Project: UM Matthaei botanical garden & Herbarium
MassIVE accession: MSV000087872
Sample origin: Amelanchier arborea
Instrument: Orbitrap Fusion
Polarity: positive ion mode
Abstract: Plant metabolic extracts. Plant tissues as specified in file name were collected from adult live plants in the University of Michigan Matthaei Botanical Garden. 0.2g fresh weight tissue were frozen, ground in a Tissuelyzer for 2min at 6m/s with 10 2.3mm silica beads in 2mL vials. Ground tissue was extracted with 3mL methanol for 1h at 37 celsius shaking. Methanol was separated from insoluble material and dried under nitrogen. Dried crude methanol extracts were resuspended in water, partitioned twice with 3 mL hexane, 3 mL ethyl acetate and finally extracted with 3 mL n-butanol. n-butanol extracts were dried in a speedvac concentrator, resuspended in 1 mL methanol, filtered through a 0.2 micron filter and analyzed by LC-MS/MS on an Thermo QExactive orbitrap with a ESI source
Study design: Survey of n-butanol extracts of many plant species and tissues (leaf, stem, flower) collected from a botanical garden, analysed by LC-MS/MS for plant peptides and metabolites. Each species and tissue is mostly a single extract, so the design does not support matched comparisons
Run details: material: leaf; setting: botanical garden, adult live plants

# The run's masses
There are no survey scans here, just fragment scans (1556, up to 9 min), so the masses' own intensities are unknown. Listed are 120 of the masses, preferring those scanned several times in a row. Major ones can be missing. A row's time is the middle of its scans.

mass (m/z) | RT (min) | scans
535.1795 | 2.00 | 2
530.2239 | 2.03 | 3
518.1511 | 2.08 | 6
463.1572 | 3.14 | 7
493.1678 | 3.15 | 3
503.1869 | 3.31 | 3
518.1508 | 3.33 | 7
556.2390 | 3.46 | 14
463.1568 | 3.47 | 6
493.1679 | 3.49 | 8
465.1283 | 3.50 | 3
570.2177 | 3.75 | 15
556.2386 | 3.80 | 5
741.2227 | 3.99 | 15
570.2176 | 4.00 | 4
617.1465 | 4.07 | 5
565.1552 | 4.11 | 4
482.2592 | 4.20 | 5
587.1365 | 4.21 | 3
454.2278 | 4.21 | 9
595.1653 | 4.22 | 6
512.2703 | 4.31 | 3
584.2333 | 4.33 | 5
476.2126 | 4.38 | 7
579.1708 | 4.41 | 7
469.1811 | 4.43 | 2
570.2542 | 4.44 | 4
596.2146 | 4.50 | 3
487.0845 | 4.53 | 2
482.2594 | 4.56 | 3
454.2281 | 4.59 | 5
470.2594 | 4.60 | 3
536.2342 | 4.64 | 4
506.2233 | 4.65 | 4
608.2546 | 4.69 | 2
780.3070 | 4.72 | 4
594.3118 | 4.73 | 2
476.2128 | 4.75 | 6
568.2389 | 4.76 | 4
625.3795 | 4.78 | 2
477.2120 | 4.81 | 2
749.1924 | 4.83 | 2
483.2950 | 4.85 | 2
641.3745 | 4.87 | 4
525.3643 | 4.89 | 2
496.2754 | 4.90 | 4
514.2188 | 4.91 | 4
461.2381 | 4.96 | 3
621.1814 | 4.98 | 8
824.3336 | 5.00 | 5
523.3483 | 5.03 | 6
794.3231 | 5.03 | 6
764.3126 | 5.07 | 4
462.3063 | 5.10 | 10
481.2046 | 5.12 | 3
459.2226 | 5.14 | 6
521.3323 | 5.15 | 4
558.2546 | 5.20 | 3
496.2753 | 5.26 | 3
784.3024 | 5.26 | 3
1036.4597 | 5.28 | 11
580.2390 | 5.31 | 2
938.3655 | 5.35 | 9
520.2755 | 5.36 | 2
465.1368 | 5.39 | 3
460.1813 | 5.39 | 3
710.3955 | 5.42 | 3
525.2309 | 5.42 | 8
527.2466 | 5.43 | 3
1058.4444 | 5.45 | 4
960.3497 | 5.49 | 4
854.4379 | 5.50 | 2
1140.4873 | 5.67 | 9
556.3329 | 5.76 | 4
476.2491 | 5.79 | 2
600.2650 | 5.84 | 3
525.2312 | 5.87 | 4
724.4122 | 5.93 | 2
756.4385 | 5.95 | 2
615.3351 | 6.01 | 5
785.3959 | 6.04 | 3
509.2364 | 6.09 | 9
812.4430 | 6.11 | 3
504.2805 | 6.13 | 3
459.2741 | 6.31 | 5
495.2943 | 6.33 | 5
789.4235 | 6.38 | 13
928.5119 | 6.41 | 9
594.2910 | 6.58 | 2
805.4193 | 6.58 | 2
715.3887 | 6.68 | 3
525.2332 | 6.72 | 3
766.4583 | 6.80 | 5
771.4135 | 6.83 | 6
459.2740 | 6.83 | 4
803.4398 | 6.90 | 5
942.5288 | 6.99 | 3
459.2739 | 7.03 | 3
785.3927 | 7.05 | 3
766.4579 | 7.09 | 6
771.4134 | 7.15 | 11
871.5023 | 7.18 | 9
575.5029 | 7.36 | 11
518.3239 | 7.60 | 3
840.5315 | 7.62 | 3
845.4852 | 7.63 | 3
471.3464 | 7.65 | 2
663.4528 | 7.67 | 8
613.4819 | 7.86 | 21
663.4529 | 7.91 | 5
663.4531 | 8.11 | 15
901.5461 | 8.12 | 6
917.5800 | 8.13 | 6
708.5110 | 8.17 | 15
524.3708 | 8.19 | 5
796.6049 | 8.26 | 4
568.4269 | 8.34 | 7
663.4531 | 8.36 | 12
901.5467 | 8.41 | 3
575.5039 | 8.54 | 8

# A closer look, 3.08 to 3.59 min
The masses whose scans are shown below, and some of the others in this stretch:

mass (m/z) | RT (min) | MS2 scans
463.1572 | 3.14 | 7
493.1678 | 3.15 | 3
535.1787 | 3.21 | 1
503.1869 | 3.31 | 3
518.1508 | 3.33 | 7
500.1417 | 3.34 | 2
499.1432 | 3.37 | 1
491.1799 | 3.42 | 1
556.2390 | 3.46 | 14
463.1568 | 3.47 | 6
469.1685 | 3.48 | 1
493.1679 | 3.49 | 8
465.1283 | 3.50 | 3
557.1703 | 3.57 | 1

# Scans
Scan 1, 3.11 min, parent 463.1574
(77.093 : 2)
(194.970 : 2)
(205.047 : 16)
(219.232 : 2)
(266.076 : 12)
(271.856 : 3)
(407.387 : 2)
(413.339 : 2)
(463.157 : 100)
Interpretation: Ion formula probably C21H28NaO10+.
Annotated peaks:
205.047 = C9H10NaO4+
266.076 = C11H15NaO6+•
463.157 = C21H28NaO10+ precursor

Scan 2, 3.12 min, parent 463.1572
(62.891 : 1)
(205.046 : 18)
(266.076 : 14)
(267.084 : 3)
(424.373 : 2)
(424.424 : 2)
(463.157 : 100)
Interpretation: Tentatively COc1cc(C(O)C(CO)Oc2c(OC)cc(C(O)C(O)CO)cc2OC)ccc1O (C21H28O10, [M+Na]+).
Chance of each structure for C21H28O10 [M+Na]+:
COc1cc(C(O)C(CO)Oc2c(OC)cc(C(O)C(O)CO)cc2OC)ccc1O 0.60
none of these 0.40
Annotated peaks:
205.046 = C9H10NaO4+
266.076 = C11H15NaO6+•
267.084 = C11H16NaO6+
463.157 = C21H28NaO10+ precursor

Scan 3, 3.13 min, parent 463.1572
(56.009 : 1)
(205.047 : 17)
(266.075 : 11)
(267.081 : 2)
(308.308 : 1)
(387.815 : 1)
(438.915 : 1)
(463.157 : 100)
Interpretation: Tentatively COc1cc(C(O)C(CO)Oc2c(OC)cc(C(O)C(O)CO)cc2OC)ccc1O (C21H28O10, [M+Na]+).
Chance of each structure for C21H28O10 [M+Na]+:
COc1cc(C(O)C(CO)Oc2c(OC)cc(C(O)C(O)CO)cc2OC)ccc1O 0.59
none of these 0.41
Annotated peaks:
205.047 = C9H10NaO4+
266.075 = C11H15NaO6+•
463.157 = C21H28NaO10+ precursor

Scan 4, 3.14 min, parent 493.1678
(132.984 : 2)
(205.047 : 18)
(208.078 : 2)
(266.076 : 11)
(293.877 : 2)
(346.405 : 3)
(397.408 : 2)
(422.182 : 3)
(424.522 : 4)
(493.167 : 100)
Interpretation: Ion formula probably C22H30NaO11+.
Annotated peaks:
205.047 = C9H10NaO4+
266.076 = C11H15NaO6+•
493.167 = C22H30NaO11+ precursor

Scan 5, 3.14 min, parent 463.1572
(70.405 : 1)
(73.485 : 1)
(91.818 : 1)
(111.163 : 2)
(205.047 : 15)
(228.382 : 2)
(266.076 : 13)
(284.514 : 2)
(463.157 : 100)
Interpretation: Ion formula probably C21H28NaO10+.
Annotated peaks:
205.047 = C9H10NaO4+
266.076 = C11H15NaO6+•
463.157 = C21H28NaO10+ precursor

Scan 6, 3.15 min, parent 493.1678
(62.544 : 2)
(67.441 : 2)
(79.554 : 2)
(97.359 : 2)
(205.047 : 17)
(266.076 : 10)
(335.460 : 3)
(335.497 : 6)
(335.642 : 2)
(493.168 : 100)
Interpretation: Ion formula probably C22H30NaO11+.
Annotated peaks:
205.047 = C9H10NaO4+
266.076 = C11H15NaO6+•
493.168 = C22H30NaO11+ precursor

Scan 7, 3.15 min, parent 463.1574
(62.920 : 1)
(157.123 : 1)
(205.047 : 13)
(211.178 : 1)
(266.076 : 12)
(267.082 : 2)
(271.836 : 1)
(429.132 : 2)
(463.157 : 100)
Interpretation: Tentatively COc1cc(C(O)C(CO)Oc2c(OC)cc(C(O)C(O)CO)cc2OC)ccc1O (C21H28O10, [M+Na]+).
Chance of each structure for C21H28O10 [M+Na]+:
COc1cc(C(O)C(CO)Oc2c(OC)cc(C(O)C(O)CO)cc2OC)ccc1O 0.59
none of these 0.41
Annotated peaks:
157.123 = C9H17O2+
205.047 = C9H10NaO4+
266.076 = C11H15NaO6+•
463.157 = C21H28NaO10+ precursor

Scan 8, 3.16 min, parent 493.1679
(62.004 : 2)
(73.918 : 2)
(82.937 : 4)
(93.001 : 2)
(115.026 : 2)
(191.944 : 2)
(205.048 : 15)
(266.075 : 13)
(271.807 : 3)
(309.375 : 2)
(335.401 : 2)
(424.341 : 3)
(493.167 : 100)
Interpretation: Ion formula probably C22H30NaO11+. This scan alone may not settle the call.
Annotated peaks:
205.048 = C9H10NaO4+
266.075 = C11H15NaO6+•
493.167 = C22H30NaO11+ precursor

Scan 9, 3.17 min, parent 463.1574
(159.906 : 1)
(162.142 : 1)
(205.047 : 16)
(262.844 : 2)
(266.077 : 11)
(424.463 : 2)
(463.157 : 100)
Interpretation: Ion formula probably C21H28NaO10+.
Annotated peaks:
205.047 = C9H10NaO4+
266.077 = C11H15NaO6+•
463.157 = C21H28NaO10+ precursor

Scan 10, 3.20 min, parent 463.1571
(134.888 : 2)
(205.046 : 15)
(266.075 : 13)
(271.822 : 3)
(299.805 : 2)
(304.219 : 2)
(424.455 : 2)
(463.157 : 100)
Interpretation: Composition C21H28NaO10+; not identified further. This scan alone may not settle the call.

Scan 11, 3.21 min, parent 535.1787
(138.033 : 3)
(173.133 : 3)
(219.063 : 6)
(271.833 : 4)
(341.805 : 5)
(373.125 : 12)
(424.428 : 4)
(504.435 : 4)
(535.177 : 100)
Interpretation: Ion formula probably C24H32NaO12+.
Annotated peaks:
173.133 = C13H17+
219.063 = C10H12NaO4+
373.125 = C18H22NaO7+
535.177 = C24H32NaO12+ precursor

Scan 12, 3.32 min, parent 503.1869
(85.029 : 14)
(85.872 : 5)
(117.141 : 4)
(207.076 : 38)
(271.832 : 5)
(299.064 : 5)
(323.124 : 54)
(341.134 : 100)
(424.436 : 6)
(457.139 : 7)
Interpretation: Likely formula C21H30N2O12 ([M+H]+, ion C21H31N2O12+).
Annotated peaks:
85.029 = C4H5O2+
207.076 = C10H11N2O3+
323.124 = C15H19N2O6+
341.134 = C15H21N2O7+

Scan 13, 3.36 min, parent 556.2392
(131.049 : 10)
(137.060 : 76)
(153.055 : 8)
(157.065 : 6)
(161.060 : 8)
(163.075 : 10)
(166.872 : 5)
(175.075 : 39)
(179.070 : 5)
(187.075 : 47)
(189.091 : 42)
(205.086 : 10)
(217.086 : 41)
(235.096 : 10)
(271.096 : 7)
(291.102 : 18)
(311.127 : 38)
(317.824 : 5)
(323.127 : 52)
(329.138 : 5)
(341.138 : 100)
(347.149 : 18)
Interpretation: Composition C26H38NO12+; not identified further. Class: Lignan glycosides.
Annotated peaks:
131.049 = C9H7O+
137.060 = C8H9O2+
153.055 = C8H9O3+
157.065 = C11H9O+
161.060 = C10H9O2+
163.075 = C10H11O2+
175.075 = C11H11O2+
179.070 = C10H11O3+
187.075 = C12H11O2+
189.091 = C12H13O2+
205.086 = C12H13O3+
217.086 = C13H13O3+
235.096 = C13H15O4+
271.096 = C16H15O4+
291.102 = C19H15O3+
329.138 = C19H21O5+
347.149 = C19H23O6+

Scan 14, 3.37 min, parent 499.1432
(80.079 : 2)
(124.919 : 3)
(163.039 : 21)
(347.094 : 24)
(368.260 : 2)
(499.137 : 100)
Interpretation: Tentative formulas, best first: C20H28NaO13+, score 0.16.

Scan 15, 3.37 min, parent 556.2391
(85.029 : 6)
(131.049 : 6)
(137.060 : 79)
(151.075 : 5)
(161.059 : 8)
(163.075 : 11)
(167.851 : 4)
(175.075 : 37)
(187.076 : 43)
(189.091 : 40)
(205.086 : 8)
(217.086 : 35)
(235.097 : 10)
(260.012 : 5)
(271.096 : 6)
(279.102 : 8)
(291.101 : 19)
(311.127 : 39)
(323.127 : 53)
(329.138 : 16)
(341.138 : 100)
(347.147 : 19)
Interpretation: Composition C26H38NO12+; not identified further. Class: Lignan glycosides.
Annotated peaks:
85.029 = C4H5O2+
131.049 = C9H7O+
137.060 = C8H9O2+
151.075 = C9H11O2+
161.059 = C10H9O2+
163.075 = C10H11O2+
175.075 = C11H11O2+
187.076 = C12H11O2+
189.091 = C12H13O2+
205.086 = C12H13O3+
217.086 = C13H13O3+
235.097 = C13H15O4+
271.096 = C16H15O4+
279.102 = C18H15O3+
291.101 = C19H15O3+
329.138 = C19H21O5+

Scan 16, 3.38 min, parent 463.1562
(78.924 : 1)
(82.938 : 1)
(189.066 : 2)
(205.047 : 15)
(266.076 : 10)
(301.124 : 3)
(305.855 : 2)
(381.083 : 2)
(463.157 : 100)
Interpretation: Tentatively COc1cc(C(O)C(CO)Oc2c(OC)cc(C(O)C(O)CO)cc2OC)ccc1O (C21H28O10, [M+Na]+). This scan alone may not settle the call.
Chance of each structure for C21H28O10 [M+Na]+:
COc1cc(C(O)C(CO)Oc2c(OC)cc(C(O)C(O)CO)cc2OC)ccc1O 0.55
none of these 0.45
Annotated peaks:
205.047 = C9H10NaO4+
266.076 = C11H15NaO6+•
463.157 = C21H28NaO10+ precursor

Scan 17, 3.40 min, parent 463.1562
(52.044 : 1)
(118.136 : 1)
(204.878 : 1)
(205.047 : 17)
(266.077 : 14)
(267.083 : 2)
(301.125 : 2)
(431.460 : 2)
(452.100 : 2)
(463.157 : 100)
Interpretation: Tentatively COc1cc(C(O)C(CO)Oc2c(OC)cc(C(O)C(O)CO)cc2OC)ccc1O (C21H28O10, [M+Na]+).
Chance of each structure for C21H28O10 [M+Na]+:
COc1cc(C(O)C(CO)Oc2c(OC)cc(C(O)C(O)CO)cc2OC)ccc1O 0.59
none of these 0.41
Annotated peaks:
205.047 = C9H10NaO4+
266.077 = C11H15NaO6+•
301.125 = C12H22NaO7+
463.157 = C21H28NaO10+ precursor

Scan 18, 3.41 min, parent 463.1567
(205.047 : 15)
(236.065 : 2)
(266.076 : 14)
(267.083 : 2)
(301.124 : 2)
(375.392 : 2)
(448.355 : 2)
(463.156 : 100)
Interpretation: Tentatively COc1cc(C(O)C(CO)Oc2c(OC)cc(C(O)C(O)CO)cc2OC)ccc1O (C21H28O10, [M+Na]+).
Chance of each structure for C21H28O10 [M+Na]+:
COc1cc(C(O)C(CO)Oc2c(OC)cc(C(O)C(O)CO)cc2OC)ccc1O 0.59
none of these 0.41
Annotated peaks:
205.047 = C9H10NaO4+
266.076 = C11H15NaO6+•
463.156 = C21H28NaO10+ precursor

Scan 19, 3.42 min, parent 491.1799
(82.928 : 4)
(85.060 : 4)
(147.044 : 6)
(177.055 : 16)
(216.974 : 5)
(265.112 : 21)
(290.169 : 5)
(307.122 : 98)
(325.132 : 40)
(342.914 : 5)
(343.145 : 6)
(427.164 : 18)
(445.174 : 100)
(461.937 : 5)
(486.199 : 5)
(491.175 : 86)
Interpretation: Losses from the precursor: CH2O2 to 445.174, CH2O2 + H2O to 427.164. Tentative formulas, best first: C23H33NaO8P+, score 0.47.

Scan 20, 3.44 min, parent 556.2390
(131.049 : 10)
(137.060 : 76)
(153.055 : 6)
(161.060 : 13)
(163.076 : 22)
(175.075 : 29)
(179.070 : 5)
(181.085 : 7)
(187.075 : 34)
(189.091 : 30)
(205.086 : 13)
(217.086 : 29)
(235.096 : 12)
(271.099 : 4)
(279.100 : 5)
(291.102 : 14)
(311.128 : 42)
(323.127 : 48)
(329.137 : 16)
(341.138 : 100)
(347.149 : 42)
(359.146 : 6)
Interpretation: Composition C26H38NO12+; not identified further. Class: Lignan glycosides.
Annotated peaks:
131.049 = C9H7O+
137.060 = C8H9O2+
153.055 = C8H9O3+
161.060 = C10H9O2+
163.076 = C10H11O2+
175.075 = C11H11O2+
179.070 = C10H11O3+
181.085 = C10H13O3+
187.075 = C12H11O2+
189.091 = C12H13O2+
205.086 = C12H13O3+
217.086 = C13H13O3+
235.096 = C13H15O4+
291.102 = C19H15O3+
329.137 = C19H21O5+
347.149 = C19H23O6+

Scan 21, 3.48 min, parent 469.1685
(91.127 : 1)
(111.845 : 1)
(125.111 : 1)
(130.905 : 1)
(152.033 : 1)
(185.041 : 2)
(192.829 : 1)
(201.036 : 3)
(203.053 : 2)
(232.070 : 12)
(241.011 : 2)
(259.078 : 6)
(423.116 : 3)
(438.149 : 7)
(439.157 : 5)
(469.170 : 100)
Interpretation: [M+Na]+ of C20H30O11; a weak lead is COc1cc(C=CCO)cc(OC)c1OC(CO)COC1OC(CO)C(O)C(O)C1O or something close to it. Class: Organooxygen compounds.
Annotated peaks:
185.041 = C6H10NaO5+
203.053 = C6H12NaO6+
232.070 = C11H13NaO4+•
259.078 = C9H16NaO7+
438.149 = C19H27NaO10+•
439.157 = C19H28NaO10+
469.170 = C20H30NaO11+ precursor

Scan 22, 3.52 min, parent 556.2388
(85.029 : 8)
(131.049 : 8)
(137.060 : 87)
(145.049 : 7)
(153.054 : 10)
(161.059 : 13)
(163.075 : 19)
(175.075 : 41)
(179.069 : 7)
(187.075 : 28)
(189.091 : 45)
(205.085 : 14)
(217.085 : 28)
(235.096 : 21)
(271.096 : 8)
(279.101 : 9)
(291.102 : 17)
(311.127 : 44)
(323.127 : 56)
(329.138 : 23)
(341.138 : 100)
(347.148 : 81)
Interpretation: Composition C26H38NO12+; not identified further. Class: Lignan glycosides.
Annotated peaks:
85.029 = C4H5O2+
131.049 = C9H7O+
137.060 = C8H9O2+
145.049 = C6H9O4+
153.054 = C8H9O3+
161.059 = C10H9O2+
163.075 = C10H11O2+
175.075 = C11H11O2+
187.075 = C12H11O2+
189.091 = C12H13O2+
205.085 = C12H13O3+
217.085 = C13H13O3+
235.096 = C13H15O4+
271.096 = C16H15O4+
279.101 = C18H15O3+
291.102 = C19H15O3+
329.138 = C19H21O5+
347.148 = C19H23O6+

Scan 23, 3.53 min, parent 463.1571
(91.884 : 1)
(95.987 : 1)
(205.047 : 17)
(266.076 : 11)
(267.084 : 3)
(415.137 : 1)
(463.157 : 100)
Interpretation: Tentatively COc1cc(C(O)C(CO)Oc2c(OC)cc(C(O)C(O)CO)cc2OC)ccc1O (C21H28O10, [M+Na]+).
Chance of each structure for C21H28O10 [M+Na]+:
COc1cc(C(O)C(CO)Oc2c(OC)cc(C(O)C(O)CO)cc2OC)ccc1O 0.61
none of these 0.39
Annotated peaks:
205.047 = C9H10NaO4+
266.076 = C11H15NaO6+•
267.084 = C11H16NaO6+
415.137 = C20H24NaO8+
463.157 = C21H28NaO10+ precursor

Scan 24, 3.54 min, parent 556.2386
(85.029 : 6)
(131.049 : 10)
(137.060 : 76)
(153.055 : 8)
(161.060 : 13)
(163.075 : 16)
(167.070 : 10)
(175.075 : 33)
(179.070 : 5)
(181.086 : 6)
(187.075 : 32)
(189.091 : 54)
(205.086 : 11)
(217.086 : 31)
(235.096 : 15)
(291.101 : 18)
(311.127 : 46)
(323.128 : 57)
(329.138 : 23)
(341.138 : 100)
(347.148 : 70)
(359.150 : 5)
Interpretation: Composition C26H38NO12+; not identified further. Class: Lignan glycosides.
Annotated peaks:
85.029 = C4H5O2+
131.049 = C9H7O+
137.060 = C8H9O2+
153.055 = C8H9O3+
161.060 = C10H9O2+
163.075 = C10H11O2+
167.070 = C9H11O3+
175.075 = C11H11O2+
179.070 = C10H11O3+
181.086 = C10H13O3+
187.075 = C12H11O2+
189.091 = C12H13O2+
205.086 = C12H13O3+
217.086 = C13H13O3+
235.096 = C13H15O4+
291.101 = C19H15O3+
329.138 = C19H21O5+
347.148 = C19H23O6+
359.150 = C20H23O6+

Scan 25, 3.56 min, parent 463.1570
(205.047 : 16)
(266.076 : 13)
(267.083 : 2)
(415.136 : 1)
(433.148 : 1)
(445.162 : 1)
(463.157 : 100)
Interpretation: Tentatively COc1cc(C(O)C(CO)Oc2c(OC)cc(C(O)C(O)CO)cc2OC)ccc1O (C21H28O10, [M+Na]+).
Chance of each structure for C21H28O10 [M+Na]+:
COc1cc(C(O)C(CO)Oc2c(OC)cc(C(O)C(O)CO)cc2OC)ccc1O 0.61
none of these 0.39
Annotated peaks:
205.047 = C9H10NaO4+
266.076 = C11H15NaO6+•
415.136 = C20H24NaO8+
463.157 = C21H28NaO10+ precursor

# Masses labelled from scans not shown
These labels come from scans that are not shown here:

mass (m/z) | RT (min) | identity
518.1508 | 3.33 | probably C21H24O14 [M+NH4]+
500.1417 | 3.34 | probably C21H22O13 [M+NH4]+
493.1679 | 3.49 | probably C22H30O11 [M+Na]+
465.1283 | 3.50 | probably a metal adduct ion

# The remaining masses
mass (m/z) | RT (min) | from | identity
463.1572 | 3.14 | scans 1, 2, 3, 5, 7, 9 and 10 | tentatively COc1cc(C(O)C(CO)Oc2c(OC)cc(C(O)C(O)CO)cc2OC)ccc1O, C21H28O10 [M+Na]+
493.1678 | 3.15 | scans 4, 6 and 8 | tentatively C22H30NaO11+
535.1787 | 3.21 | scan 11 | tentatively C24H32NaO12+
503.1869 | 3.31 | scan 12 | probably C21H30N2O12 [M+H]+
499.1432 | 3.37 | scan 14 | unlabelled
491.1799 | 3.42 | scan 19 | unlabelled
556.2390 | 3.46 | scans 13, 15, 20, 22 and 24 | C26H38NO12+
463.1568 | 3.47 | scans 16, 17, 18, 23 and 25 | tentatively COc1cc(C(O)C(CO)Oc2c(OC)cc(C(O)C(O)CO)cc2OC)ccc1O, C21H28O10 [M+Na]+
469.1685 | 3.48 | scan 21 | tentatively COc1cc(C=CCO)cc(OC)c1OC(CO)COC1OC(CO)C(O)C(O)C1O or an isomer, C20H30O11 [M+Na]+
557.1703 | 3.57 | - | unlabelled